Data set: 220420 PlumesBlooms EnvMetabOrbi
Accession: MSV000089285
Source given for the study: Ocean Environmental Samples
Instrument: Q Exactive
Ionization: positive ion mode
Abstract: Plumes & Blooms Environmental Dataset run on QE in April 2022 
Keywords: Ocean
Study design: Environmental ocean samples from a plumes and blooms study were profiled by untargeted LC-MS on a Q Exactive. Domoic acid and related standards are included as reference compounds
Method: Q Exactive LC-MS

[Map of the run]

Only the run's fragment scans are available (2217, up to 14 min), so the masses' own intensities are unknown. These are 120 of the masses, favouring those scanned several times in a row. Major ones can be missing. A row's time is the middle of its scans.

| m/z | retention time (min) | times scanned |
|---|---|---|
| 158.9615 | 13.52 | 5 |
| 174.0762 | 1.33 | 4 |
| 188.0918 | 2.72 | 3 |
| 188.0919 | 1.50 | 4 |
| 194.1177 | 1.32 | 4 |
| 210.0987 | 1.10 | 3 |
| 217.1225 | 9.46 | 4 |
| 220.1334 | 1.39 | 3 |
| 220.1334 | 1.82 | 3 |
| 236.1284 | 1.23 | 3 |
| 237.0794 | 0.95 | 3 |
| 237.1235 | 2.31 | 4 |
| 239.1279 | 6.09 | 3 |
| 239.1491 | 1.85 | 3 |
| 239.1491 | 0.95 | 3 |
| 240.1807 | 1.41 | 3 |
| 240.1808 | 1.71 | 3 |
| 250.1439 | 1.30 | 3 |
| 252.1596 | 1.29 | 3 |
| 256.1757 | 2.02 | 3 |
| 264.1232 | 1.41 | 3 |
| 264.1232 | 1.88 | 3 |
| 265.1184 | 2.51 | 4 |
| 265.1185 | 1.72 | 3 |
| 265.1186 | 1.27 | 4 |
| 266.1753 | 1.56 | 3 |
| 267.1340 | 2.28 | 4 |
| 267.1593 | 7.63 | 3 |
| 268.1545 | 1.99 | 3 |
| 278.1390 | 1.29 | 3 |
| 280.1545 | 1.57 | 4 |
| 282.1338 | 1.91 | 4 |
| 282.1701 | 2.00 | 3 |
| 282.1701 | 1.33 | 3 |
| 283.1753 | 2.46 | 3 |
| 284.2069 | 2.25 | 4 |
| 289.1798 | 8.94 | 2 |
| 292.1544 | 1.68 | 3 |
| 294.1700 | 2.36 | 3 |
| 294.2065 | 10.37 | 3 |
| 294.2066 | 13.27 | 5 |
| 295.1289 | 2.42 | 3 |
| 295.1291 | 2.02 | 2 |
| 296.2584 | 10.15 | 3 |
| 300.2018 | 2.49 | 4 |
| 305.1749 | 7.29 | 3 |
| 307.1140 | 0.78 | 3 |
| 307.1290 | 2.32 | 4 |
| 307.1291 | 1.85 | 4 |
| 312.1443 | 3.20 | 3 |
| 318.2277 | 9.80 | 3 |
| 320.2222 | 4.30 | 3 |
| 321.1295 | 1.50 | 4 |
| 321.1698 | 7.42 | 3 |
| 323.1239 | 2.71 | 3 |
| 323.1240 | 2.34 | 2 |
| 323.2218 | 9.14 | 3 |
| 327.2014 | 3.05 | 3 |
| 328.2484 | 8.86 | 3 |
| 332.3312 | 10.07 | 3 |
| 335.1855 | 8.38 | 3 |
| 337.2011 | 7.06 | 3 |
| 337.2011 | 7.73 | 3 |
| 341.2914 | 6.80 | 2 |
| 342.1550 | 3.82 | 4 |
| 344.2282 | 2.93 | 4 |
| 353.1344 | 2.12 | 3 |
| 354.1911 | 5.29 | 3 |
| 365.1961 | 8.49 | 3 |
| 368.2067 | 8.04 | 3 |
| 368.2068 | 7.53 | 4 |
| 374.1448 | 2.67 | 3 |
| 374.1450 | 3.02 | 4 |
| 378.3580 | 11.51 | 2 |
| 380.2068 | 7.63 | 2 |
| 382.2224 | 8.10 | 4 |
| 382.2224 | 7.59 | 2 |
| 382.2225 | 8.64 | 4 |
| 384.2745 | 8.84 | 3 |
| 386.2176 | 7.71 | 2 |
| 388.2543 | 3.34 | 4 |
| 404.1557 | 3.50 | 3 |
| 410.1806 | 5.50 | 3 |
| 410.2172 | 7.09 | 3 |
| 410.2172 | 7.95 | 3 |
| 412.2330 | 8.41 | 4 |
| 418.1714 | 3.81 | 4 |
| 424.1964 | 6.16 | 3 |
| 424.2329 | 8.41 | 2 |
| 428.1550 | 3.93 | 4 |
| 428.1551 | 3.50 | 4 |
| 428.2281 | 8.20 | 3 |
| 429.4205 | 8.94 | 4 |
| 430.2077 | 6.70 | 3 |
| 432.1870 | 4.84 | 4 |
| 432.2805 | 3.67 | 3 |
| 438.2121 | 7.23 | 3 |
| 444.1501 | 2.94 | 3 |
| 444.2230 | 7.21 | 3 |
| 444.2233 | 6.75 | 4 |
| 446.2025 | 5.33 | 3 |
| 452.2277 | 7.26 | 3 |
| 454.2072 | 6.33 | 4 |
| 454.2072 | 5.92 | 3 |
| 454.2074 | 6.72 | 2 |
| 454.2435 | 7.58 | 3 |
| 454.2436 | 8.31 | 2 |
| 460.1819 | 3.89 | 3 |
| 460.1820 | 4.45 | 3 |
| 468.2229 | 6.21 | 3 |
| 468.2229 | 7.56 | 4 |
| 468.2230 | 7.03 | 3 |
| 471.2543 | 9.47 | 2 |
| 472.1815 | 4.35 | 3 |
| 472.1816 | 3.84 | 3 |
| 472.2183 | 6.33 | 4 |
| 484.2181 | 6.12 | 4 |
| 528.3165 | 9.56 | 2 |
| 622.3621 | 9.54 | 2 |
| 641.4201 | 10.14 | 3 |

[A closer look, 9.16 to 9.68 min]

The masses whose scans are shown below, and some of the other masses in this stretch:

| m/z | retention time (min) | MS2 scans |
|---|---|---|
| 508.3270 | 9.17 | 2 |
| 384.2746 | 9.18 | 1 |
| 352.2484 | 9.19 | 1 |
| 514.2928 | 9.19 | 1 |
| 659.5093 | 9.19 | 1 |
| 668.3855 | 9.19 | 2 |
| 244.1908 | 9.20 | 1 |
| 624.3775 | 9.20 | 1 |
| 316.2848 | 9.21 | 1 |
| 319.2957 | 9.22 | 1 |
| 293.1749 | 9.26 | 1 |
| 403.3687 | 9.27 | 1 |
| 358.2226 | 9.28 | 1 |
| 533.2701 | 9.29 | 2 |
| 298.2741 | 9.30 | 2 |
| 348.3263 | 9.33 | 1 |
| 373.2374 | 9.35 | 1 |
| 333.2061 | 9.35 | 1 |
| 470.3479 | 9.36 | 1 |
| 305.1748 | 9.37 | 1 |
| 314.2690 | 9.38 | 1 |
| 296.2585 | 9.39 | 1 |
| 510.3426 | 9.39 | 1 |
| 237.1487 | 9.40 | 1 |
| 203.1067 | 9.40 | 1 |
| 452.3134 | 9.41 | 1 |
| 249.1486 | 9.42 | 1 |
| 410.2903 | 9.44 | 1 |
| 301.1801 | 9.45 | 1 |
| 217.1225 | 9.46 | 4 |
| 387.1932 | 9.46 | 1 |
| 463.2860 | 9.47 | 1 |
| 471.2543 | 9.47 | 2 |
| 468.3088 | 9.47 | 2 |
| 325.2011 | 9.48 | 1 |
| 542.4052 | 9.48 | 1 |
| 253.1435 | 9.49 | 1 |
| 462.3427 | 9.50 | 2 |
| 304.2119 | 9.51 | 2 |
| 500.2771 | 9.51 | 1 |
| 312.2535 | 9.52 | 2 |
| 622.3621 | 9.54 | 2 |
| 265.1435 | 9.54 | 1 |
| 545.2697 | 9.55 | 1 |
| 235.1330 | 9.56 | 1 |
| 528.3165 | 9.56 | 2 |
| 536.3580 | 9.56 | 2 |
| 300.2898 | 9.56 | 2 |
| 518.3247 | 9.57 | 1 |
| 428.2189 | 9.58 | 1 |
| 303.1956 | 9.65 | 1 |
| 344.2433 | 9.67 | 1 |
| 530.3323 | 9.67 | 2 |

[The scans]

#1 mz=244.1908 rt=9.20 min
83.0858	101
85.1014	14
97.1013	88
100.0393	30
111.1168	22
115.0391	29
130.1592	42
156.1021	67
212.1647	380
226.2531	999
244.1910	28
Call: Ion formula C13H26NO3+; adduct and structure open. This scan alone may not settle the call. Some main peaks are unassigned, so the spectrum may be mixed.

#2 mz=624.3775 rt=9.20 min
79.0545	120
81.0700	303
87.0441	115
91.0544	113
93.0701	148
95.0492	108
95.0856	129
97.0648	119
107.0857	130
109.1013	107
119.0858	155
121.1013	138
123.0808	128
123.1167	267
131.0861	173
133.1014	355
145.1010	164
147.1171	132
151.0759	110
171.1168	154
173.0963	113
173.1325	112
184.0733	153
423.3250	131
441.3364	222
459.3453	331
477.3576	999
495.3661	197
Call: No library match. No formula scored well. Small ions: 173.1325 C13H17+, 171.1168 C13H15+, 151.0759 C9H11O2+, 147.1171 C11H15+, 145.1010 C11H13+, 133.1014 C10H13+, 123.1167 C9H15+, 123.0808 C8H11O+, 121.1013 C9H13+, 119.0858 C9H11+, 109.1013 C8H13+, 107.0857 C8H11+, 97.0648 C6H9O+, 95.0856 C7H11+, 95.0492 C6H7O+, 93.0701 C7H9+, 91.0544 C7H7+, 87.0441 C4H7O2+, 81.0700 C6H9+, 79.0545 C6H7+.

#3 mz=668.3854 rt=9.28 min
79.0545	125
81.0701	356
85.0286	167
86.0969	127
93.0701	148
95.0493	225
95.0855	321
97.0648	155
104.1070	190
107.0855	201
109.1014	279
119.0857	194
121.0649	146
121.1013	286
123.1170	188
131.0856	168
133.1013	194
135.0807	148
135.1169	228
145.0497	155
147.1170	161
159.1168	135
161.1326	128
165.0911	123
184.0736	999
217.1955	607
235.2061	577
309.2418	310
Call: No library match. No formula scored well. Small ions: 165.0911 C10H13O2+, 161.1326 C12H17+, 159.1168 C12H15+, 147.1170 C11H15+, 145.0497 C6H9O4+, 135.1169 C10H15+, 135.0807 C9H11O+, 133.1013 C10H13+, 131.0856 C10H11+, 123.1170 C9H15+, 121.1013 C9H13+, 121.0649 C8H9O+, 119.0857 C9H11+, 109.1014 C8H13+, 107.0855 C8H11+, 104.1070 C5H14NO+, 97.0648 C6H9O+, 95.0855 C7H11+, 95.0493 C6H7O+, 93.0701 C7H9+, 86.0969 C5H12N+, 85.0286 C4H5O2+, 81.0701 C6H9+, 79.0545 C6H7+. Often a marker: 104.1070 (choline); isomers are possible.

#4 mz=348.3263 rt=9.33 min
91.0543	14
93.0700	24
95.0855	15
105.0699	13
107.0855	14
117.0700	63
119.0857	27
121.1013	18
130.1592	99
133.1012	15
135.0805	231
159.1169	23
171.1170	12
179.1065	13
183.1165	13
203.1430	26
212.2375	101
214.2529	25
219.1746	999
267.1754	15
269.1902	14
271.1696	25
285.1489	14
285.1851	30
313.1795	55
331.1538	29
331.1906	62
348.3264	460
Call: Ion formula C23H42NO+; adduct and structure open.
Peak assignments: 117.0700 C9H9+; 130.1592 C8H20N+; 135.0805 C9H11O+; 212.2375 C14H30N+; 219.1746 C15H23O+; 348.3264 C23H42NO+ (precursor)

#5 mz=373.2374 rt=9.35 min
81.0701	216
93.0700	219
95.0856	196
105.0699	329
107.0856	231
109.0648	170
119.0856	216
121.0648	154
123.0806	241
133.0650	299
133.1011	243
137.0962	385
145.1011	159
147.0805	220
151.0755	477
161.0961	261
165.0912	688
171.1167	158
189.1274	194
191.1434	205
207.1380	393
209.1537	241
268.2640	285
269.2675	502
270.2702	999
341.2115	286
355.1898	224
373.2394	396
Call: Best ion formula, uncertain: C23H33O4+.
Peak assignments: 81.0701 C6H9+; 93.0700 C7H9+; 95.0856 C7H11+; 105.0699 C8H9+; 107.0856 C8H11+; 109.0648 C7H9O+; 119.0856 C9H11+; 121.0648 C8H9O+; 123.0806 C8H11O+; 133.0650 C9H9O+; 133.1011 C10H13+; 137.0962 C9H13O+; 145.1011 C11H13+; 147.0805 C10H11O+; 151.0755 C9H11O2+; 161.0961 C11H13O+; 165.0912 C10H13O2+; 171.1167 C13H15+; 189.1274 C13H17O+; 191.1434 C13H19O+; 207.1380 C13H19O2+; 209.1537 C13H21O2+; 341.2115 C22H29O3+ (CH4O lost); 373.2394 C23H33O4+ (precursor)

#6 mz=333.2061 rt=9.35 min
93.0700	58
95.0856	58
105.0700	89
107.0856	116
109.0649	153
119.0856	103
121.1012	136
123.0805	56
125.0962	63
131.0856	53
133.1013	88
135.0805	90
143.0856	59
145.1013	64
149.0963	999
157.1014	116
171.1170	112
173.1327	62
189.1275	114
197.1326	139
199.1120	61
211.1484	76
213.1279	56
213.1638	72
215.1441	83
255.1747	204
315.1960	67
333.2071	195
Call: Ion formula C20H29O4+; adduct and structure open.
Peak assignments: 93.0700 C7H9+; 95.0856 C7H11+; 105.0700 C8H9+; 107.0856 C8H11+; 109.0649 C7H9O+; 119.0856 C9H11+; 121.1012 C9H13+; 123.0805 C8H11O+; 125.0962 C8H13O+; 131.0856 C10H11+; 133.1013 C10H13+; 135.0805 C9H11O+; 143.0856 C11H11+; 145.1013 C11H13+; 149.0963 C10H13O+; 157.1014 C12H13+; 171.1170 C13H15+; 173.1327 C13H17+; 189.1275 C13H17O+; 197.1326 C15H17+; 199.1120 C14H15O+; 211.1484 C16H19+; 213.1279 C15H17O+; 213.1638 C16H21+; 215.1441 C15H19O+; 255.1747 C18H23O+ (C2H6O3 lost); 315.1960 C20H27O3+ (H2O lost); 333.2071 C20H29O4+ (precursor)

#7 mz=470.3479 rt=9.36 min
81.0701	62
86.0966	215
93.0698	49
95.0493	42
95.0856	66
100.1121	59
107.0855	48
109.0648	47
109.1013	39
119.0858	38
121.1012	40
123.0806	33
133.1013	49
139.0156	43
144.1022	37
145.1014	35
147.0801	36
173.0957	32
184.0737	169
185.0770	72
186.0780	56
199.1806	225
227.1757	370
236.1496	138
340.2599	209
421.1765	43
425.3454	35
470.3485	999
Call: [M+H]+ of LDGTS 16:2, C26H47NO6 (rule-based lipid annotation).
Peak assignments: 81.0701 C6H9+; 93.0698 C7H9+; 95.0493 C6H7O+; 95.0856 C7H11+; 100.1121 C6H14N+; 107.0855 C8H11+; 109.0648 C7H9O+; 109.1013 C8H13+; 119.0858 C9H11+; 121.1012 C9H13+; 123.0806 C8H11O+; 133.1013 C10H13+; 144.1022 C7H14NO2+; 145.1014 C11H13+; 147.0801 C10H11O+; 173.0957 C12H13O+; 236.1496 C10H22NO5+; 470.3485 C26H48NO6+ (precursor)

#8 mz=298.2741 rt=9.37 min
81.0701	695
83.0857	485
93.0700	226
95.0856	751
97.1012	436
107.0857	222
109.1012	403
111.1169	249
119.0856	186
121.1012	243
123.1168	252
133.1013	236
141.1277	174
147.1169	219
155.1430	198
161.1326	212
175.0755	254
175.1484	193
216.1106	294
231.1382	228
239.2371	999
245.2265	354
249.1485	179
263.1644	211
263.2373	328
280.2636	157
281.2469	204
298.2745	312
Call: Ion formula C18H36NO2+; adduct and structure open. Likely class: Fatty Acyls.
Peak assignments: 81.0701 C6H9+; 83.0857 C6H11+; 93.0700 C7H9+; 95.0856 C7H11+; 97.1012 C7H13+; 107.0857 C8H11+; 109.1012 C8H13+; 111.1169 C8H15+; 119.0856 C9H11+; 121.1012 C9H13+; 123.1168 C9H15+; 133.1013 C10H13+; 141.1277 C9H17O+; 147.1169 C11H15+; 155.1430 C10H19O+; 161.1326 C12H17+; 239.2371 C16H31O+ (C2H5NO lost); 245.2265 C18H29+ (2 H2O + NH3 lost); 263.2373 C18H31O+ (H2O + NH3 lost); 280.2636 C18H34NO+ (H2O lost); 281.2469 C18H33O2+ (NH3 lost); 298.2745 C18H36NO2+ (precursor)

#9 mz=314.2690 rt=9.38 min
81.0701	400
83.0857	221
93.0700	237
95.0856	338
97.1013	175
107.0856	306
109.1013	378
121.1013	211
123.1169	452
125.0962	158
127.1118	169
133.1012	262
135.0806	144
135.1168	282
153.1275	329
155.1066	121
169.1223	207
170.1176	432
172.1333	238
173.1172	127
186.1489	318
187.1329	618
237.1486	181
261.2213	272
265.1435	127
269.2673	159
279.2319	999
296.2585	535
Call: Ion formula C18H36NO3+; adduct and structure open.
Peak assignments: 81.0701 C6H9+; 83.0857 C6H11+; 93.0700 C7H9+; 95.0856 C7H11+; 97.1013 C7H13+; 107.0856 C8H11+; 109.1013 C8H13+; 121.1013 C9H13+; 123.1169 C9H15+; 125.0962 C8H13O+; 127.1118 C8H15O+; 133.1012 C10H13+; 135.0806 C9H11O+; 135.1168 C10H15+; 153.1275 C10H17O+; 155.1066 C9H15O2+; 169.1223 C10H17O2+; 170.1176 C9H16NO2+; 172.1333 C9H18NO2+; 173.1172 C9H17O3+; 186.1489 C10H20NO2+; 187.1329 C10H19O3+; 261.2213 C18H29O+ (2 H2O + NH3 lost); 279.2319 C18H31O2+ (H2O + NH3 lost); 296.2585 C18H34NO2+ (H2O lost)

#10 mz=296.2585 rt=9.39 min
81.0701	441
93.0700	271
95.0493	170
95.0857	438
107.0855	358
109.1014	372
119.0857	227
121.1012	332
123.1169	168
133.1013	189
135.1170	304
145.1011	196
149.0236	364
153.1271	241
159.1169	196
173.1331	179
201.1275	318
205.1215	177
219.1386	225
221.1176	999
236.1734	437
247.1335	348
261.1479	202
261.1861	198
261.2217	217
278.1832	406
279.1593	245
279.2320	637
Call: Best ion formula, uncertain: C18H34NO2+.
Peak assignments: 81.0701 C6H9+; 93.0700 C7H9+; 95.0493 C6H7O+; 95.0857 C7H11+; 107.0855 C8H11+; 109.1014 C8H13+; 119.0857 C9H11+; 121.1012 C9H13+; 123.1169 C9H15+; 133.1013 C10H13+; 135.1170 C10H15+; 145.1011 C11H13+; 153.1271 C10H17O+; 159.1169 C12H15+; 261.2217 C18H29O+ (H2O + NH3 lost); 279.2320 C18H31O2+ (NH3 lost)

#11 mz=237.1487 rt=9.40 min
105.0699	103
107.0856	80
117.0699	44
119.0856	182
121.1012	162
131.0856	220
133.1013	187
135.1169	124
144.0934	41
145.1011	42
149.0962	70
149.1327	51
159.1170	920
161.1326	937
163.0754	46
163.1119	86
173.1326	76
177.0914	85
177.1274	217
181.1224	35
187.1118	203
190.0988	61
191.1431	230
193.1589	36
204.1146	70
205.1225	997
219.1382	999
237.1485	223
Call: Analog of Methyl jasmonate (CCC=CCC1C(=O)CCC1CC(=O)OC); mass difference +12.0000, +C. That gives C14H20O3 ([M+H]+). The formula is firmer than the structure.
Peak assignments: 105.0699 C8H9+; 107.0856 C8H11+; 117.0699 C9H9+; 119.0856 C9H11+; 121.1012 C9H13+; 131.0856 C10H11+; 133.1013 C10H13+; 135.1169 C10H15+; 145.1011 C11H13+ (C3H8O3 lost); 149.0962 C10H13O+ (C4H8O2 lost); 149.1327 C11H17+ (C3H4O3 lost); 159.1170 C12H15+ (C2H6O3 lost); 161.1326 C12H17+ (C2H4O3 lost); 163.0754 C10H11O2+ (C4H10O lost); 163.1119 C11H15O+ (C3H6O2 lost); 173.1326 C13H17+ (CH2O2 + H2O lost); 177.0914 C11H13O2+ (C3H8O lost); 177.1274 C12H17O+ (C2H4O2 lost); 187.1118 C13H15O+; 205.1225 C13H17O2+ (CH4O lost); 219.1382 C14H19O2+ (H2O lost); 237.1485 C14H21O3+ (precursor)

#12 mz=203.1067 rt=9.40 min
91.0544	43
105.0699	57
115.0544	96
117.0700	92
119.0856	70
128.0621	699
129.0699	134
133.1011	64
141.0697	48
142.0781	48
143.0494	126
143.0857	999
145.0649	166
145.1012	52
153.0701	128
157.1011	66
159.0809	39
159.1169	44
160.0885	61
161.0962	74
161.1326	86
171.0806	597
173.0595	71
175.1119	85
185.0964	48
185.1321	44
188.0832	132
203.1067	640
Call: Ion formula C13H15O2+; adduct and structure open.
Peak assignments: 91.0544 C7H7+; 105.0699 C8H9+ (C5H6O2 lost); 115.0544 C9H7+ (C4H8O2 lost); 117.0700 C9H9+ (C4H6O2 lost); 119.0856 C9H11+ (C4H4O2 lost); 128.0621 C10H8+•; 129.0699 C10H9+ (C3H6O2 lost); 133.1011 C10H13+ (C3H2O2 lost); 141.0697 C11H9+ (C2H6O2 lost); 143.0494 C10H7O+ (C3H8O lost); 143.0857 C11H11+ (C2H4O2 lost); 145.0649 C10H9O+ (C3H6O lost); 145.1012 C11H13+ (C2H2O2 lost); 153.0701 C12H9+; 157.1011 C12H13+ (CH2O2 lost); 159.1169 C12H15+ (CO2 lost); 161.0962 C11H13O+ (C2H2O lost); 171.0806 C12H11O+ (CH4O lost); 173.0595 C11H9O2+ (C2H6 lost); 175.1119 C12H15O+ (CO lost); 185.0964 C13H13O+ (H2O lost); 188.0832 C12H12O2+•; 203.1067 C13H15O2+ (precursor)

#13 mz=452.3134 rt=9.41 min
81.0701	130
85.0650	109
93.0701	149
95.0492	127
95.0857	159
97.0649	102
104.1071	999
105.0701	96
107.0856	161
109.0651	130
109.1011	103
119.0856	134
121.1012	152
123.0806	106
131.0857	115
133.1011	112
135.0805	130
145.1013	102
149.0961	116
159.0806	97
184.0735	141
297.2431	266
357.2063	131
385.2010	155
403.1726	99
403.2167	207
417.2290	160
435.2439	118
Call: Best ion formula, uncertain: C22H47NO6P+. The call may need more than this one scan.
Peak assignments: 81.0701 C6H9+; 85.0650 C5H9O+; 93.0701 C7H9+; 95.0492 C6H7O+; 95.0857 C7H11+; 97.0649 C6H9O+; 104.1071 C5H14NO+; 105.0701 C8H9+; 107.0856 C8H11+; 109.0651 C7H9O+; 109.1011 C8H13+; 119.0856 C9H11+; 121.1012 C9H13+; 123.0806 C8H11O+; 131.0857 C10H11+; 133.1011 C10H13+; 135.0805 C9H11O+; 145.1013 C11H13+; 149.0961 C10H13O+; 159.0806 C11H11O+; 184.0735 C5H15NO4P+; 297.2431 C18H33O3+

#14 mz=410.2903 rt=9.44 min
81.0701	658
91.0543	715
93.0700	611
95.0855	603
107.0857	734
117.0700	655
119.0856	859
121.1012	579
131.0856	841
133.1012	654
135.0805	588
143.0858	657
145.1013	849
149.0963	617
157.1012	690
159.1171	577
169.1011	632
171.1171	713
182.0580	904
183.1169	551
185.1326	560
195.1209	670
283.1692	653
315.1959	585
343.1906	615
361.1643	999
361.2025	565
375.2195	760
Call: C23H40NO5+; most likely C23H36O5 as [M+NH4]+. No structure assigned.
Peak assignments: 81.0701 C6H9+; 91.0543 C7H7+; 93.0700 C7H9+; 95.0855 C7H11+; 107.0857 C8H11+; 117.0700 C9H9+; 119.0856 C9H11+; 121.1012 C9H13+; 131.0856 C10H11+; 133.1012 C10H13+; 135.0805 C9H11O+; 143.0858 C11H11+; 145.1013 C11H13+; 149.0963 C10H13O+; 157.1012 C12H13+; 159.1171 C12H15+; 169.1011 C13H13+; 171.1171 C13H15+; 182.0580 C9H10O4+•; 183.1169 C14H15+; 185.1326 C14H17+; 315.1959 C20H27O3+

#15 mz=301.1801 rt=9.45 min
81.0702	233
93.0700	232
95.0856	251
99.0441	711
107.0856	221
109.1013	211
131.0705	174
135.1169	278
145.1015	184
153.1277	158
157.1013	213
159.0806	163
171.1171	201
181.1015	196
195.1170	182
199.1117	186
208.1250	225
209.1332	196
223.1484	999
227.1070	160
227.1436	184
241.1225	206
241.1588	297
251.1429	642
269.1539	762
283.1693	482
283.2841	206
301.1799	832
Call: Ion formula C19H25O3+; adduct and structure open.
Peak assignments: 81.0702 C6H9+; 93.0700 C7H9+; 95.0856 C7H11+; 99.0441 C5H7O2+; 107.0856 C8H11+; 109.1013 C8H13+; 131.0705 C6H11O3+; 135.1169 C10H15+; 145.1015 C11H13+; 153.1277 C10H17O+; 157.1013 C12H13+; 159.0806 C11H11O+; 171.1171 C13H15+; 181.1015 C14H13+; 195.1170 C15H15+; 199.1117 C14H15O+; 208.1250 C16H16+•; 209.1332 C16H17+ (C3H8O3 lost); 223.1484 C17H19+ (C2H6O3 lost); 227.1070 C15H15O2+ (C4H10O lost); 227.1436 C16H19O+ (C3H6O2 lost); 241.1225 C16H17O2+ (C3H8O lost); 241.1588 C17H21O+ (C2H4O2 lost); 251.1429 C18H19O+; 269.1539 C18H21O2+ (CH4O lost); 283.1693 C19H23O2+ (H2O lost); 301.1799 C19H25O3+ (precursor)

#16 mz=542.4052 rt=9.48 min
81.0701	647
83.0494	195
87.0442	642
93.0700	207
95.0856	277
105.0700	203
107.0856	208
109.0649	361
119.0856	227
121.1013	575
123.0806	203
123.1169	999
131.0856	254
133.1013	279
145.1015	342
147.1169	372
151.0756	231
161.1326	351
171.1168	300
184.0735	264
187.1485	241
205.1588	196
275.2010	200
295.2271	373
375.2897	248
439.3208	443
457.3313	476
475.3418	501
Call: C30H56NO7+; most likely C30H52O7 as [M+NH4]+. No structure assigned.
Ranked candidates for C30H52O7 [M+NH4]+: Cubensic acid, CCC(C)CC(C=C(C)C(O)C(C)C=CC(O)C(C)C=CC(O)C(C)C=C(C)C(O)C(C)C(=O)O)CO 0.13; not listed 0.87
Peak assignments: 81.0701 C6H9+; 83.0494 C5H7O+; 87.0442 C4H7O2+; 93.0700 C7H9+; 95.0856 C7H11+; 105.0700 C8H9+; 107.0856 C8H11+; 109.0649 C7H9O+; 119.0856 C9H11+; 121.1013 C9H13+; 123.0806 C8H11O+; 123.1169 C9H15+; 131.0856 C10H11+; 133.1013 C10H13+; 145.1015 C11H13+; 147.1169 C11H15+; 151.0756 C9H11O2+; 161.1326 C12H17+; 171.1168 C13H15+; 187.1485 C14H19+; 205.1588 C14H21O+; 275.2010 C18H27O2+; 295.2271 C18H31O3+; 439.3208 C29H43O3+; 457.3313 C29H45O4+; 475.3418 C29H47O5+

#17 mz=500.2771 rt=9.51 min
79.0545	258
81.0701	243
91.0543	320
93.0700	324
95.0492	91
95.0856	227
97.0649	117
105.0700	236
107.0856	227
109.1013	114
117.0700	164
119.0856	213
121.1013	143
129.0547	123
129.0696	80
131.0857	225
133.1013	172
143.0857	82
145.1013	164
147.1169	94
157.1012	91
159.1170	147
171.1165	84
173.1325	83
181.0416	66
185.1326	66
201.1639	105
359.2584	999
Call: lysophosphatidylethanolamine; LPE 20:5; C25H42NO7P; [M+H]+.
Peak assignments: 79.0545 C6H7+; 81.0701 C6H9+; 91.0543 C7H7+; 93.0700 C7H9+; 95.0492 C6H7O+; 95.0856 C7H11+; 97.0649 C6H9O+; 105.0700 C8H9+; 107.0856 C8H11+; 109.1013 C8H13+; 117.0700 C9H9+; 119.0856 C9H11+; 121.1013 C9H13+; 129.0547 C6H9O3+; 129.0696 C10H9+; 131.0857 C10H11+; 133.1013 C10H13+; 143.0857 C11H11+; 145.1013 C11H13+; 147.1169 C11H15+; 157.1012 C12H13+; 159.1170 C12H15+; 171.1165 C13H15+; 173.1325 C13H17+; 185.1326 C14H17+; 201.1639 C15H21+; 359.2584 C23H35O3+

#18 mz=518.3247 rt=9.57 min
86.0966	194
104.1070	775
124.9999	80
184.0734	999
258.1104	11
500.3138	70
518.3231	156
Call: [M+H]+ of LPC 18:3, C26H48NO7P (rule-based lipid annotation). Double-bond position and branching are not determined.
Peak assignments: 86.0966 C5H12N+; 104.1070 C5H14NO+; 124.9999 C2H6O4P+; 184.0734 C5H15NO4P+; 500.3138 C26H47NO6P+ (H2O lost); 518.3231 C26H49NO7P+ (precursor)

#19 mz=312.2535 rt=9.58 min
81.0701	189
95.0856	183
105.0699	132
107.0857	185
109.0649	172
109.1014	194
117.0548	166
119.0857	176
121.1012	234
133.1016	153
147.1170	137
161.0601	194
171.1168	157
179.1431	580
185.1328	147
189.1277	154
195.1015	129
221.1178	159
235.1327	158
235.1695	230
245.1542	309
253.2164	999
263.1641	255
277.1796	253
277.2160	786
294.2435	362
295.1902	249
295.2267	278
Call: Ion formula C18H34NO3+; adduct and structure open.
Peak assignments: 81.0701 C6H9+; 95.0856 C7H11+; 105.0699 C8H9+; 107.0857 C8H11+; 109.0649 C7H9O+; 109.1014 C8H13+; 117.0548 C5H9O3+; 119.0857 C9H11+; 121.1012 C9H13+; 133.1016 C10H13+; 147.1170 C11H15+; 171.1168 C13H15+; 179.1431 C12H19O+; 235.1695 C15H23O2+; 253.2164 C16H29O2+ (C2H5NO lost); 277.2160 C18H29O2+ (H2O + NH3 lost); 294.2435 C18H32NO2+ (H2O lost); 295.2267 C18H31O3+ (NH3 lost)

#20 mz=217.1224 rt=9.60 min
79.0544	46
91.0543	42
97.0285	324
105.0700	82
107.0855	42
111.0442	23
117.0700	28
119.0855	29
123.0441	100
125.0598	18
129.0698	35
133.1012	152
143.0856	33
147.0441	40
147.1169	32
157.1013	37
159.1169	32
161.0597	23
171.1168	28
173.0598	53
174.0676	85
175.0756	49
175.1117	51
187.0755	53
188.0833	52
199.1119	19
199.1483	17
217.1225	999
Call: Ion formula C14H17O2+; adduct and structure open.
Peak assignments: 79.0544 C6H7+; 91.0543 C7H7+; 97.0285 C5H5O2+; 105.0700 C8H9+; 107.0855 C8H11+; 111.0442 C6H7O2+; 117.0700 C9H9+; 119.0855 C9H11+ (C5H6O2 lost); 123.0441 C7H7O2+ (C7H10 lost); 125.0598 C7H9O2+ (C7H8 lost); 129.0698 C10H9+ (C4H8O2 lost); 133.1012 C10H13+ (C4H4O2 lost); 143.0856 C11H11+ (C3H6O2 lost); 147.0441 C9H7O2+ (C5H10 lost); 147.1169 C11H15+ (C3H2O2 lost); 157.1013 C12H13+ (C2H4O2 lost); 159.1169 C12H15+ (C2H2O2 lost); 161.0597 C10H9O2+ (C4H8 lost); 171.1168 C13H15+ (CH2O2 lost); 173.0598 C11H9O2+ (C3H8 lost); 174.0676 C11H10O2+•; 175.0756 C11H11O2+ (C3H6 lost); 175.1117 C12H15O+ (C2H2O lost); 187.0755 C12H11O2+ (C2H6 lost); 188.0833 C12H12O2+•; 199.1119 C14H15O+ (H2O lost); 217.1225 C14H17O2+ (precursor)

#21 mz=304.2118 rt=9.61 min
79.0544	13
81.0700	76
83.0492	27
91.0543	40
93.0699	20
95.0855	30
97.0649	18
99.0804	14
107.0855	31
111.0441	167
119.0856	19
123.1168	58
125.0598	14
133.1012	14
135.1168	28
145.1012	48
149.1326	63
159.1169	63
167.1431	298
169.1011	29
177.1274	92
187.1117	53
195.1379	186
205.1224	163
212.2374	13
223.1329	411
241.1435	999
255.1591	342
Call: Ion formula C15H30NO5+; adduct and structure open.
Peak assignments: 81.0700 C6H9+; 91.0543 C7H7+; 111.0441 C6H7O2+; 123.1168 C9H15+; 145.1012 C11H13+; 149.1326 C11H17+; 159.1169 C12H15+; 167.1431 C11H19O+; 177.1274 C12H17O+; 187.1117 C13H15O+; 195.1379 C12H19O2+; 205.1224 C13H17O2+; 223.1329 C13H19O3+; 241.1435 C13H21O4+; 255.1591 C14H23O4+

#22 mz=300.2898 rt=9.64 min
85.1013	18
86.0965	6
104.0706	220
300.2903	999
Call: Ion formula C18H38NO2+; adduct and structure open. Likely class: Carboxylic acids and derivatives.
Peak assignments: 85.1013 C6H13+; 104.0706 C4H10NO2+; 300.2903 C18H38NO2+ (precursor)

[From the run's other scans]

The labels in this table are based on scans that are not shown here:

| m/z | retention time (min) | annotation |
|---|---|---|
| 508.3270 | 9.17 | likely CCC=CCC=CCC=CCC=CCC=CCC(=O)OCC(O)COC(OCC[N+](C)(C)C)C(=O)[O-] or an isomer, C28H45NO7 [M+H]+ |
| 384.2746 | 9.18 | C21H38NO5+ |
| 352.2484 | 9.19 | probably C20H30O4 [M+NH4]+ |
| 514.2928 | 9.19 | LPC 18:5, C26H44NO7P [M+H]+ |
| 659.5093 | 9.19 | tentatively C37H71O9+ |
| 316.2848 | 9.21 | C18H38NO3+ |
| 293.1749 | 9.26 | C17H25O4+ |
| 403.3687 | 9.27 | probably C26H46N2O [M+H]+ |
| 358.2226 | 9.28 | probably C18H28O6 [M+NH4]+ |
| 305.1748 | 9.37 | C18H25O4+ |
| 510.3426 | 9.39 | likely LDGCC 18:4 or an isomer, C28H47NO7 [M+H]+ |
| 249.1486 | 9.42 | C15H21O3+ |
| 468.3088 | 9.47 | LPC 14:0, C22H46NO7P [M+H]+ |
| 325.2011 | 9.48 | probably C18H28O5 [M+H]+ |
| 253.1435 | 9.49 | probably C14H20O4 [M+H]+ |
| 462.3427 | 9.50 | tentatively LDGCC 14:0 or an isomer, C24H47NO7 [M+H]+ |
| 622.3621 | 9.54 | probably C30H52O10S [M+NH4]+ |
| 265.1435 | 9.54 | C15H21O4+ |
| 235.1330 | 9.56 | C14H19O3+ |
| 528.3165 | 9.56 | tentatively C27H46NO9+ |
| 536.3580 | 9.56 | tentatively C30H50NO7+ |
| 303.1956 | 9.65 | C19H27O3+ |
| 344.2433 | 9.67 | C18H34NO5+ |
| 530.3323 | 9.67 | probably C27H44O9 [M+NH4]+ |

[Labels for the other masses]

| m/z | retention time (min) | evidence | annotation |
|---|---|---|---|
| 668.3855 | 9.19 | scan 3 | unknown |
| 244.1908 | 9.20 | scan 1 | probably C13H26NO3+ (the spectrum may be mixed) |
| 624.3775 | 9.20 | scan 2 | unknown |
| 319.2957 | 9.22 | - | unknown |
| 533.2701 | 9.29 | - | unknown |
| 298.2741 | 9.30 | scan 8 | C18H36NO2+ |
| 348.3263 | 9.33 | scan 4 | C23H42NO+ |
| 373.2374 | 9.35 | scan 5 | tentatively C23H33O4+ |
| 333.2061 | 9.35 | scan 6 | C20H29O4+ |
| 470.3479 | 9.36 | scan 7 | LDGTS 16:2, C26H47NO6 [M+H]+ |
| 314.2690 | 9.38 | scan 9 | C18H36NO3+ |
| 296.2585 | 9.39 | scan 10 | tentatively C18H34NO2+ |
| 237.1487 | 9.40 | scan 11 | probably C14H20O3 [M+H]+ |
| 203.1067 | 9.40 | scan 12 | C13H15O2+ |
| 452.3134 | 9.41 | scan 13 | tentatively C22H47NO6P+ |
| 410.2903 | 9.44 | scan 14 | probably C23H36O5 [M+NH4]+ |
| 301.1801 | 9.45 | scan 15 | C19H25O3+ |
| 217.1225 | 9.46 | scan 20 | C14H17O2+ |
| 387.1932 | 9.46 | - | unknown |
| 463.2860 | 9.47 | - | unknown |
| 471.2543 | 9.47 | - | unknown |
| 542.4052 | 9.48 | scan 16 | probably C30H52O7 [M+NH4]+ |
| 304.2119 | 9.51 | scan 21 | C15H30NO5+ |
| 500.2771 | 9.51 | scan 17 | LPE 20:5, C25H42NO7P [M+H]+ |
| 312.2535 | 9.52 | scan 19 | C18H34NO3+ |
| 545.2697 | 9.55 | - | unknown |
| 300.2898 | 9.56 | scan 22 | C18H38NO2+ |
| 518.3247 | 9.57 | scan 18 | LPC 18:3, C26H48NO7P [M+H]+ |
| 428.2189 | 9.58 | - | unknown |